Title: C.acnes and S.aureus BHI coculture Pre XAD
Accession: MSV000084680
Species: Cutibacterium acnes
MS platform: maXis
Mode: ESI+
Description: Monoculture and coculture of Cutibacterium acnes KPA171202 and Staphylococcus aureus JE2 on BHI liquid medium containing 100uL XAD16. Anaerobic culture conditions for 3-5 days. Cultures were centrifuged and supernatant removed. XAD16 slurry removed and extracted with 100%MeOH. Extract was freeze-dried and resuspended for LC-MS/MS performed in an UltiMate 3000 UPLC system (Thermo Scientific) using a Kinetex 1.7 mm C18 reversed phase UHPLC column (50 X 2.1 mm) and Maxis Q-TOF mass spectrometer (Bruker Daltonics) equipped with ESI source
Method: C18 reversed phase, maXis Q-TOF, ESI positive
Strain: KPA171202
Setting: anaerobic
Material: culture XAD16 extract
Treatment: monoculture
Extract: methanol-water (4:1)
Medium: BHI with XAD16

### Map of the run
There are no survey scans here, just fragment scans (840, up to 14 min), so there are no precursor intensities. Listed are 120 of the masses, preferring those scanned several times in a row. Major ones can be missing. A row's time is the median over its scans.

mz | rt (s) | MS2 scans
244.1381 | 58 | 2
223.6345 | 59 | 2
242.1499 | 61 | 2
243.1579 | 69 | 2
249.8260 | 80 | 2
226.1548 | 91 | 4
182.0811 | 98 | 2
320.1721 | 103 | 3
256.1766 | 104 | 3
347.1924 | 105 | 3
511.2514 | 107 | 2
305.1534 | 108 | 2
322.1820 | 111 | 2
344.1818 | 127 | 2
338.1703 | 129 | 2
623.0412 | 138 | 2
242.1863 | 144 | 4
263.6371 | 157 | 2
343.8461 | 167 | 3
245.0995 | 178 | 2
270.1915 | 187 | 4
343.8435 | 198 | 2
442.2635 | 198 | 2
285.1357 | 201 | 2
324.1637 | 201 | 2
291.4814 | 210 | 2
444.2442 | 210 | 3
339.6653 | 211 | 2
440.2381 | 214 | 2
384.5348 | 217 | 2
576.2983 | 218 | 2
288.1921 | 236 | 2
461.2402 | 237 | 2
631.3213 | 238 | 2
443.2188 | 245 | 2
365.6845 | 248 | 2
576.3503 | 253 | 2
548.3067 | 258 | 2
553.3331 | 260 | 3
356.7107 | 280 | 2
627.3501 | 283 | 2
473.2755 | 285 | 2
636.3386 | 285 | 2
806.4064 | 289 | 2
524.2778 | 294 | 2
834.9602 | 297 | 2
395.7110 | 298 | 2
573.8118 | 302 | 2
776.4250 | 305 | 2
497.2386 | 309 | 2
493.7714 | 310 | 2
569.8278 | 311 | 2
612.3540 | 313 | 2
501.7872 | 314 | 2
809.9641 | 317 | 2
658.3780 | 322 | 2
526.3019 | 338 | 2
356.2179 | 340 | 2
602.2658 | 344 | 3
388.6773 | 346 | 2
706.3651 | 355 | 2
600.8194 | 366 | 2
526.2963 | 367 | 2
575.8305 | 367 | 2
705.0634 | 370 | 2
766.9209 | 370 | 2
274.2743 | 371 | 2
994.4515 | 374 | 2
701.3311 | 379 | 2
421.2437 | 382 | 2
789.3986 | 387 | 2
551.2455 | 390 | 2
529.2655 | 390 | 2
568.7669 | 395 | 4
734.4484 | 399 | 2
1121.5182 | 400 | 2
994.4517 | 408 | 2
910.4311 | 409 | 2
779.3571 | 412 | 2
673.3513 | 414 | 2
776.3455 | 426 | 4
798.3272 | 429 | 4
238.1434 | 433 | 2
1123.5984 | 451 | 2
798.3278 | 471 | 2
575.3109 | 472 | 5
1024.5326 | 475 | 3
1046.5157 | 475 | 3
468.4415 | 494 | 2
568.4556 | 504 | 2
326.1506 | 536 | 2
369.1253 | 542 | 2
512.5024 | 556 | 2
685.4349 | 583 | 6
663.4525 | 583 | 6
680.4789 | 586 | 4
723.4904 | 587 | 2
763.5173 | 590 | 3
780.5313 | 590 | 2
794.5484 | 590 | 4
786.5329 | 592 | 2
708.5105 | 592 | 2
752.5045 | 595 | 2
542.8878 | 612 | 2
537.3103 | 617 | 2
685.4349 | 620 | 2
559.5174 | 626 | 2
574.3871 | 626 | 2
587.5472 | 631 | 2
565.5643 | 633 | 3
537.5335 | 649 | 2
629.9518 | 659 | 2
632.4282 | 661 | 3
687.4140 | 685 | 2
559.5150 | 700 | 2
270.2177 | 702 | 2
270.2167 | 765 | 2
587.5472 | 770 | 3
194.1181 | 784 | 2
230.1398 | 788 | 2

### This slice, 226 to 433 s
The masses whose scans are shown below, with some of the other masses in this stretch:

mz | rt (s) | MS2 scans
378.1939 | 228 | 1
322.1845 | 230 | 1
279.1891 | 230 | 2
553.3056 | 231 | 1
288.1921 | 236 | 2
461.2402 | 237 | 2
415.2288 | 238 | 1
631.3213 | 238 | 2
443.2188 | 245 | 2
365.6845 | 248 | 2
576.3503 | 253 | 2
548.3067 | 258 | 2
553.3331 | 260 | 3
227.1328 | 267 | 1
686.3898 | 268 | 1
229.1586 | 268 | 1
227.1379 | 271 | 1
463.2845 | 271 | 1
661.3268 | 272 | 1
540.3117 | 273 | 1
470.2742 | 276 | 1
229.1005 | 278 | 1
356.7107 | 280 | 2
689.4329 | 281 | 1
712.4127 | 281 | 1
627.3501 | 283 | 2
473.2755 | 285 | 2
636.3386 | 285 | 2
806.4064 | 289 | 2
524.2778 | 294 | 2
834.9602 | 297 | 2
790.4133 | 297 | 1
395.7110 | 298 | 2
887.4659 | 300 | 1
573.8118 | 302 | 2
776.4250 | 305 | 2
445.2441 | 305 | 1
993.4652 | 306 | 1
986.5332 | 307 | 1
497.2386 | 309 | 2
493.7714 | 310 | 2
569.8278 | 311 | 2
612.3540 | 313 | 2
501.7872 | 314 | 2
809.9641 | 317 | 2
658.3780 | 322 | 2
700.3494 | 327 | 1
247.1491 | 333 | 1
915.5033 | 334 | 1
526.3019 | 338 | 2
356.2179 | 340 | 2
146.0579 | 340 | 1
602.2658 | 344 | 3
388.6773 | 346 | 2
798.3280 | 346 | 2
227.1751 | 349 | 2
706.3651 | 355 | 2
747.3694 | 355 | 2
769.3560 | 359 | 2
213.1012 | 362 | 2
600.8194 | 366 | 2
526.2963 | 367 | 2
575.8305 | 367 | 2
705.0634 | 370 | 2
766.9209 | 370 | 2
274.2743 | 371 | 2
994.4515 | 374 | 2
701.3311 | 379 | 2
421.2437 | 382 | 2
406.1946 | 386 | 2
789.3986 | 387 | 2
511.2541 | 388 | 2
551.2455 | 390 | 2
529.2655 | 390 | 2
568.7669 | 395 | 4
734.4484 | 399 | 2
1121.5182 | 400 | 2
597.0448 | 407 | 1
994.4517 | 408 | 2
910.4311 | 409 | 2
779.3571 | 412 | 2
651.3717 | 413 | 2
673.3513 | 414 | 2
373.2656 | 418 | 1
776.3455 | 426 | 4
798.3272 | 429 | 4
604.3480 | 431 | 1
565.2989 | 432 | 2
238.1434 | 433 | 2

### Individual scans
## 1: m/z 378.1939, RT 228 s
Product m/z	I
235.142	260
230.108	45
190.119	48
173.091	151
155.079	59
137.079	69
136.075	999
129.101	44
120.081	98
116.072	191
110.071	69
Fragments with one fitting formula: 120.081 C8H10N+, 116.072 C5H10NO2+, 110.071 C5H8N3+.

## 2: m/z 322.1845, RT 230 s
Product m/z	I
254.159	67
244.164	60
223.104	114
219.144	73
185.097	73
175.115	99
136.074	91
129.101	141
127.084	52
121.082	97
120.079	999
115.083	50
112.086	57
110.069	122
Fragments with one fitting formula: 112.086 C5H10N3+. Ranked ion formulas (unconfirmed): C13H25N5NaO3+ 0.08.

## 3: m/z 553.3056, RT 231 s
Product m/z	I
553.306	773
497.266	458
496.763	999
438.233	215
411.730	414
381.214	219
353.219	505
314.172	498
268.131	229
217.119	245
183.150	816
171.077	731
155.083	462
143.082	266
Unknown.

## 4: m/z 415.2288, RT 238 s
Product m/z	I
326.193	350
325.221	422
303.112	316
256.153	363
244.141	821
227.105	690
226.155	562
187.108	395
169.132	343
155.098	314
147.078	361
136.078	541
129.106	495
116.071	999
Fragments with one fitting formula: 116.071 C5H10NO2+.

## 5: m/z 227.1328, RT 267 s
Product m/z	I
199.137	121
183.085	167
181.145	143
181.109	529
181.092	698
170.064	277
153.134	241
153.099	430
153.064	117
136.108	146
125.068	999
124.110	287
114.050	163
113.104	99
Precursor loses C2H6O to 181.092, C2H2O3 to 153.134.

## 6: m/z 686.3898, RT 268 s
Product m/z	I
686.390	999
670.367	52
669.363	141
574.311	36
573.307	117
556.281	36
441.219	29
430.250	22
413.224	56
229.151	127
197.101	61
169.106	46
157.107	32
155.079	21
Precursor loses NH3 to 669.363.

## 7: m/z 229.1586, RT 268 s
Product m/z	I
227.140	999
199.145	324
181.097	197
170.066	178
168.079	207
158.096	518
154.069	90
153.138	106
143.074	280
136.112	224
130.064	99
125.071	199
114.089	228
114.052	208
Unknown.

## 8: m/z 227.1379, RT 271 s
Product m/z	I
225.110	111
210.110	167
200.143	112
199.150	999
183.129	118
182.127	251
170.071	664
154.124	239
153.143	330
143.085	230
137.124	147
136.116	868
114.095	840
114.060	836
No annotation.

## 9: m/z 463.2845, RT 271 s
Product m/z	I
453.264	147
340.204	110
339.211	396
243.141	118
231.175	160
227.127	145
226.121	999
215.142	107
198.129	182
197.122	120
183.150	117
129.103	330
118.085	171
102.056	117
Fragments with one fitting formula: 129.103 C6H13N2O+, 102.056 C4H8NO2+.

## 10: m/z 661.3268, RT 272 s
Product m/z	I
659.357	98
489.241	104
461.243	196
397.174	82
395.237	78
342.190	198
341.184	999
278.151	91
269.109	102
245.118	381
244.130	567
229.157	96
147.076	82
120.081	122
Fragments with one fitting formula: 147.076 C5H11N2O3+, 120.081 C8H10N+.

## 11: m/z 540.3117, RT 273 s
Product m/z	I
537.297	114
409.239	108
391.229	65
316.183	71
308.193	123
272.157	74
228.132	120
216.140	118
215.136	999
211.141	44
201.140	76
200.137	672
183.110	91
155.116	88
No confident match or formula.

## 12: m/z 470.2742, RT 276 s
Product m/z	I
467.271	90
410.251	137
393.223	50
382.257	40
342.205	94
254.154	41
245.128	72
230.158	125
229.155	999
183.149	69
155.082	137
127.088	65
Fragments with one fitting formula: 155.082 C7H11N2O2+, 127.088 C6H11N2O+.

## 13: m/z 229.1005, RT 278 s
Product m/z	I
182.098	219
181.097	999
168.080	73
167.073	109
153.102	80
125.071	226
Tentative composition C10H17N2O2S+. This spectrum alone may not be enough to confirm it. (p = 0.82).
Peak formulas, by exact mass: 125.071 = C6H9N2O+; 153.102 = C8H13N2O+ loss of C2H4OS; 181.097 = C9H13N2O2+ loss of CH4S

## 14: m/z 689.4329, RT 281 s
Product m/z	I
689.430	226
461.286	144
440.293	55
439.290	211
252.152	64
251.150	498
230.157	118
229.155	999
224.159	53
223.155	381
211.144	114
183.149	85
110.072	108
Tentatively CC(C)CC(NC(=O)C1CCCN1C(=O)C(CC(C)C)NC(=O)C1CCCN1C(=O)C(CC(C)C)NC(=O)C(N)Cc1cnc[nH]1)C(=O)O or a related isomer (C34H56N8O7, [M+H]+). (p = 0.51).
Peak formulas, by exact mass: 110.072 = C5H8N3+; 183.149 = C10H19N2O+; 211.144 = C11H19N2O2+; 229.155 = C11H21N2O3+; 439.290 = C17H39N6O7+; 689.430 = C34H57N8O7+ precursor
Candidates for C34H56N8O7 [M+H]+, with the chance of each: 0.31 CC(C)CC(NC(=O)C1CCCN1C(=O)C(CC(C)C)NC(=O)C1CCCN1C(=O)C(CC(C)C)NC(=O)C(N)Cc1cnc[nH]1)C(=O)O; 0.04 CC(C)CC(N)C(=O)NC(Cc1cnc[nH]1)C(=O)NC(CC(C)C)C(=O)N1CCCC1C(=O)NC(CC(C)C)C(=O)N1CCCC1C(=O)O; 0.65 something else

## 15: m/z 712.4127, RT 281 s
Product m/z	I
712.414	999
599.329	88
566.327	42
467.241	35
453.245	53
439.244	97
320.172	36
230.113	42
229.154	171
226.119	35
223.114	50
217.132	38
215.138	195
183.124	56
Tentative composition C35H54N9O7+. (p = 0.64).
Peak formulas, by exact mass: 183.124 = C8H15N4O+; 226.119 = C10H16N3O3+; 229.154 = C11H21N2O3+; 230.113 = C9H16N3O4+; 467.241 = C24H31N6O4+; 566.327 = C33H40N7O2+; 599.329 = C29H43N8O6+; 712.414 = C35H54N9O7+ precursor

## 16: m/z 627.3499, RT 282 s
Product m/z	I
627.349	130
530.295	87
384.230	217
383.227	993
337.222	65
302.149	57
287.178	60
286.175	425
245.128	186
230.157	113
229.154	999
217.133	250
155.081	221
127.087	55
Likely Isoleucine, L-prolyl-phenylalanyl-prolylglycyl-prolyl-, CCC(C)C(NC(=O)C1CCCN1C(=O)CNC(=O)C1CCCN1C(=O)C(Cc1ccccc1)NC(=O)C1CCCN1)C(=O)O or a close isomer (C32H46N6O7, [M+H]+). (p = 0.71). Class: Polypeptides.
Peak formulas, by exact mass: 127.087 = C6H11N2O+; 155.081 = C7H11N2O2+; 217.133 = C11H15N5+•; 302.149 = C16H20N3O3+; 383.227 = C13H31N6O7+; 530.295 = C27H40N5O6+ loss of C5H7NO; 627.349 = C32H47N6O7+ precursor

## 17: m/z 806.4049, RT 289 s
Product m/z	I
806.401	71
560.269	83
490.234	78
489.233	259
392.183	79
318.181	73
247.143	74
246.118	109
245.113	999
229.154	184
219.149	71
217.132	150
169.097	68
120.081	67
Tentatively CC(NC(=O)C(NC(=O)C(N)Cc1ccccc1)C(C)C)C(=O)N1CCCC1C(=O)NC(Cc1ccccc1)C(=O)N1CCCC1C(=O)NC(CCC(=O)O)C(=O)O or a related isomer (C41H55N7O10, [M+H]+). (p = 0.60).
Peak formulas, by exact mass: 120.081 = C8H10N+; 169.097 = C8H13N2O2+; 219.149 = C13H19N2O+; 245.113 = C10H17N2O5+; 318.181 = C17H24N3O3+; 560.269 = C22H38N7O10+; 806.401 = C41H56N7O10+ precursor

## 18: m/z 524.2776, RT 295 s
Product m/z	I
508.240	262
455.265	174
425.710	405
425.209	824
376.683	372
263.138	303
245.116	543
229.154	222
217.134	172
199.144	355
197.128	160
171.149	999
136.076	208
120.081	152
Fragments with one fitting formula: 120.081 C8H10N+. Commonly read as 120.081 (phenylalanine immonium), though other structures fit.

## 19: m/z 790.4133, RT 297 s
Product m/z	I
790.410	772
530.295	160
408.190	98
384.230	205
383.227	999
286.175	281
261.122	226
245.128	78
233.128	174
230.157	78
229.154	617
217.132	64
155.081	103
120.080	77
Likely CCC(C)C(NC(=O)C1CCCN1C(=O)CNC(=O)C1CCCN1C(=O)C(Cc1ccccc1)NC(=O)C1CCCN1C(=O)C(N)Cc1ccc(O)cc1)C(=O)O or a close isomer (C41H55N7O9, [M+H]+). (p = 0.73).
Peak formulas, by exact mass: 120.080 = C8H10N+; 155.081 = C7H11N2O2+; 233.128 = C11H15N5O+•; 286.175 = C11H22N6O3+•; 530.295 = C22H40N7O8+; 790.410 = C41H56N7O9+ precursor

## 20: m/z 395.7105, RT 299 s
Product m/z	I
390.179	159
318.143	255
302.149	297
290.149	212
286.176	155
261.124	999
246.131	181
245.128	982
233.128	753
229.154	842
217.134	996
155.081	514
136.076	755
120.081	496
Fragments with one fitting formula: 120.081 C8H10N+. Commonly read as 120.081 (phenylalanine immonium), though other structures fit.

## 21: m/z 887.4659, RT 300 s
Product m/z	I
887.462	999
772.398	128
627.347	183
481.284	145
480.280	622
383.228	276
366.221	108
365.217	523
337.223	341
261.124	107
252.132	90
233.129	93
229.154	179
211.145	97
Ion C46H63N8O10+, likely [M+H]+ of C46H62N8O10; structure open. (p = 0.76).
Peak formulas, by exact mass: 211.145 = C11H19N2O2+; 233.129 = C13H17N2O2+; 261.124 = C14H17N2O3+; 365.217 = C17H33O8+; 887.462 = C46H63N8O10+ precursor

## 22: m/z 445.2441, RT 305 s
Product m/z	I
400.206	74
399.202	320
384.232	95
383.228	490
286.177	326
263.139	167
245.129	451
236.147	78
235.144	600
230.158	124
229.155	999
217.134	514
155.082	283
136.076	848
Precursor loses C2H6O to 399.202. Fragments with one fitting formula: 155.082 C7H11N2O2+. Ranked ion formulas (unconfirmed): C23H33N4O5+ 0.14.

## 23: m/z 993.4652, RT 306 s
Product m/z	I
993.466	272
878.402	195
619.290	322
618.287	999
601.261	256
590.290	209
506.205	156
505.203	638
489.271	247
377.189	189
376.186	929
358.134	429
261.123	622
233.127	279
Ion C47H65N10O14+, likely [M+H]+ of C47H64N10O14; structure open. (p = 0.82).
Peak formulas, by exact mass: 261.123 = C14H17N2O3+; 878.402 = C42H56N9O12+; 993.466 = C47H65N10O14+ precursor

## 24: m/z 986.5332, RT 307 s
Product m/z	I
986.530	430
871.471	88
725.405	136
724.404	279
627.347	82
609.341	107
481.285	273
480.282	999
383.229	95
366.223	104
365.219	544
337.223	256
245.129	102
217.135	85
Tentatively CCC(C)C(NC(=O)C1CCCN1C(=O)CNC(=O)C1CCCN1C(=O)C(Cc1ccccc1)NC(=O)C1CCCN1C(=O)C(Cc1ccc(O)cc1)NC(=O)C(N)C(C)C)C(=O)N1CCCC1C(=O)O or a related isomer (C51H71N9O11, [M+H]+). (p = 0.53). Class: Carboxylic acids and derivatives.
Peak formulas, by exact mass: 217.135 = C13H17N2O+; 245.129 = C14H17N2O2+; 986.530 = C51H72N9O11+ precursor

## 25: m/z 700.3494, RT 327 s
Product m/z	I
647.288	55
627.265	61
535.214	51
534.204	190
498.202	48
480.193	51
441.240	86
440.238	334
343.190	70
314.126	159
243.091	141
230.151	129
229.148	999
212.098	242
No annotation.

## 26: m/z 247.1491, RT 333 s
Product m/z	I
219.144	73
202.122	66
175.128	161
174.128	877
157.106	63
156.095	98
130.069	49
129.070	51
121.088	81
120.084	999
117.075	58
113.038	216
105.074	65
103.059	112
Fragments with one fitting formula: 129.070 C10H9+, 113.038 C9H5+.

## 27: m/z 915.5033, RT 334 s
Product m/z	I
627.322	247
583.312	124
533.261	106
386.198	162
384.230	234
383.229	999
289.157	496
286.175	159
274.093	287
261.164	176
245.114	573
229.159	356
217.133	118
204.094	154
No confident match or formula.

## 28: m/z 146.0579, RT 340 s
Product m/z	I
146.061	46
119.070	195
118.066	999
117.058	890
Tentative composition C7H9NNaO+. This spectrum alone may not be enough to confirm it. Much of the strong signal is not assigned to this ion.

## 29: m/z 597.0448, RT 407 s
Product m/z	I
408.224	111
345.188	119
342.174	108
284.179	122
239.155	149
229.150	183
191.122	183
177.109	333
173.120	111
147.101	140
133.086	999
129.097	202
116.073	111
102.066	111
Fragments with one fitting formula: 102.066 C3H8N3O+.

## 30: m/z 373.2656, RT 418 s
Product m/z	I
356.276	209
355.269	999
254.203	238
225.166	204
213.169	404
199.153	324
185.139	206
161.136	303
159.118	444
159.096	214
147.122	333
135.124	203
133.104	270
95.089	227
No confident match or formula.

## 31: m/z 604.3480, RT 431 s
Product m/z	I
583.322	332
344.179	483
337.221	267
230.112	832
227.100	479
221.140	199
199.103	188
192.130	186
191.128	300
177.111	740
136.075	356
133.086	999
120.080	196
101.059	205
Fragments with one fitting formula: 120.080 C8H10N+. Commonly read as 120.080 (phenylalanine immonium), though other structures fit.

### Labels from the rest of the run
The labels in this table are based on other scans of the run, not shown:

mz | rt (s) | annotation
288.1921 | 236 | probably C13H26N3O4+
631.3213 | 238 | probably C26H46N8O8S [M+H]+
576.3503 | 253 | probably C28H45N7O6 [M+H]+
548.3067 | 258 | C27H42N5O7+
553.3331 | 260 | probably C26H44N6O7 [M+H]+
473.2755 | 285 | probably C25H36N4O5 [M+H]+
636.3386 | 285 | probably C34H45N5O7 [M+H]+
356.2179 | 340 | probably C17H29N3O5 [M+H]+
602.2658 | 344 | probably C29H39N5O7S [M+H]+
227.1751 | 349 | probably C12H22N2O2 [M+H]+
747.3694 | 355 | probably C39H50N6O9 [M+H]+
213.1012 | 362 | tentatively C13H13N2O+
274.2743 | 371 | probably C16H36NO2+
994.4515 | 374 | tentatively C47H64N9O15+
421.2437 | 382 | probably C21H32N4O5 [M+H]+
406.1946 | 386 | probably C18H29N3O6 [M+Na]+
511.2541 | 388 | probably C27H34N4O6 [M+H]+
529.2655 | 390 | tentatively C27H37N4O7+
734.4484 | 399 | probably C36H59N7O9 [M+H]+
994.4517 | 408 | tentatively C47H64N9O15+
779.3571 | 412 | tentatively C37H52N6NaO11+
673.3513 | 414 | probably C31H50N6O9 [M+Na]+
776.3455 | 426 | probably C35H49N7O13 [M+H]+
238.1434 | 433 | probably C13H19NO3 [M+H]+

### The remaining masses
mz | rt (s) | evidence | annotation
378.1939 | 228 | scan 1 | unknown
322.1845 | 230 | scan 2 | unknown
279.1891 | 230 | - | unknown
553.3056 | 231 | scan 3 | unknown
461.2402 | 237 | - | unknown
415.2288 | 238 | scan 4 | unknown
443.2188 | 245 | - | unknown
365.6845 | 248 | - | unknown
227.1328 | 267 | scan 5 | unknown
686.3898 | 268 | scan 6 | unknown
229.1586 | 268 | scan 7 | unknown
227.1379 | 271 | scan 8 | unknown
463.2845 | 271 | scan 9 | unknown
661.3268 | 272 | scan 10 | unknown
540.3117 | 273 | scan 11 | unknown
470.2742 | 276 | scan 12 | unknown
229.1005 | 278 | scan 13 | tentatively C10H17N2O2S+
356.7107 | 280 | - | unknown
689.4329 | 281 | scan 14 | tentatively CC(C)CC(NC(=O)C1CCCN1C(=O)C(CC(C)C)NC(=O)C1CCCN1C(=O)C(CC(C)C)NC(=O)C(N)Cc1cnc[nH]1)C(=O)O or an isomer, C34H56N8O7 [M+H]+
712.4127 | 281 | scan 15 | tentatively C35H54N9O7+
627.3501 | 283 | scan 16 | likely Isoleucine, L-prolyl-phenylalanyl-prolylglycyl-prolyl- or an isomer, C32H46N6O7 [M+H]+
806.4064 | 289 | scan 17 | tentatively CC(NC(=O)C(NC(=O)C(N)Cc1ccccc1)C(C)C)C(=O)N1CCCC1C(=O)NC(Cc1ccccc1)C(=O)N1CCCC1C(=O)NC(CCC(=O)O)C(=O)O or an isomer, C41H55N7O10 [M+H]+
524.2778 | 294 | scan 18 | unknown
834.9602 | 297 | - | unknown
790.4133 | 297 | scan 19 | likely CCC(C)C(NC(=O)C1CCCN1C(=O)CNC(=O)C1CCCN1C(=O)C(Cc1ccccc1)NC(=O)C1CCCN1C(=O)C(N)Cc1ccc(O)cc1)C(=O)O or an isomer, C41H55N7O9 [M+H]+
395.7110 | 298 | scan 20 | unknown
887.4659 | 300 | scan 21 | probably C46H62N8O10 [M+H]+
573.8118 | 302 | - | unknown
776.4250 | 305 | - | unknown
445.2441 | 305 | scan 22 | unknown
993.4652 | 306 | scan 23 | probably C47H64N10O14 [M+H]+
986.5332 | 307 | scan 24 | tentatively CCC(C)C(NC(=O)C1CCCN1C(=O)CNC(=O)C1CCCN1C(=O)C(Cc1ccccc1)NC(=O)C1CCCN1C(=O)C(Cc1ccc(O)cc1)NC(=O)C(N)C(C)C)C(=O)N1CCCC1C(=O)O or an isomer, C51H71N9O11 [M+H]+
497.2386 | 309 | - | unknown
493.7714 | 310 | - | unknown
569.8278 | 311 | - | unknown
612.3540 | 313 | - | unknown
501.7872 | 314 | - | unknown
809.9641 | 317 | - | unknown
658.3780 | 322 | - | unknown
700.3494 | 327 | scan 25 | unknown
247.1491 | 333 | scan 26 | unknown
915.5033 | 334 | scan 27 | unknown
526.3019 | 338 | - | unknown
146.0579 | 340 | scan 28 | tentatively C7H9NNaO+ (the spectrum may be mixed)
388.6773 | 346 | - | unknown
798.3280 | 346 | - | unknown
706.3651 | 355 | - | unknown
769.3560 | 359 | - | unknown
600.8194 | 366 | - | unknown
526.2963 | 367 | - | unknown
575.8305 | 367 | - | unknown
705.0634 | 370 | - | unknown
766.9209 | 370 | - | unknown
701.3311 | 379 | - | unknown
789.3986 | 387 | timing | probably [2M+Na]+ of the molecule that gives 406.1946 (C18H29N3O6)
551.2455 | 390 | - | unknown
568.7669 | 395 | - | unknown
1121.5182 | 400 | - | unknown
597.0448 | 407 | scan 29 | unknown
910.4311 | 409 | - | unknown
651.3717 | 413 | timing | probably [M+H]+ of the molecule that gives 673.3513 (C31H50N6O9)
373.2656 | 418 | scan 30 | unknown
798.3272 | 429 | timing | probably [M+Na]+ of the molecule that gives 776.3455 (C35H49N7O13)
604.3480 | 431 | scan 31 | unknown
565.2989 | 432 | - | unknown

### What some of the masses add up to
- At 386 s, 2 masses probably come from one molecule, C18H29N3O6: 406.1946 [M+Na]+ and 789.3986 [2M+Na]+.
- At 414 s, 2 masses probably come from one molecule, C31H50N6O9: 673.3513 [M+Na]+ and 651.3717 [M+H]+.
- At 426 s, 2 masses probably come from one molecule, C35H49N7O13: 776.3455 [M+H]+ and 798.3272 [M+Na]+.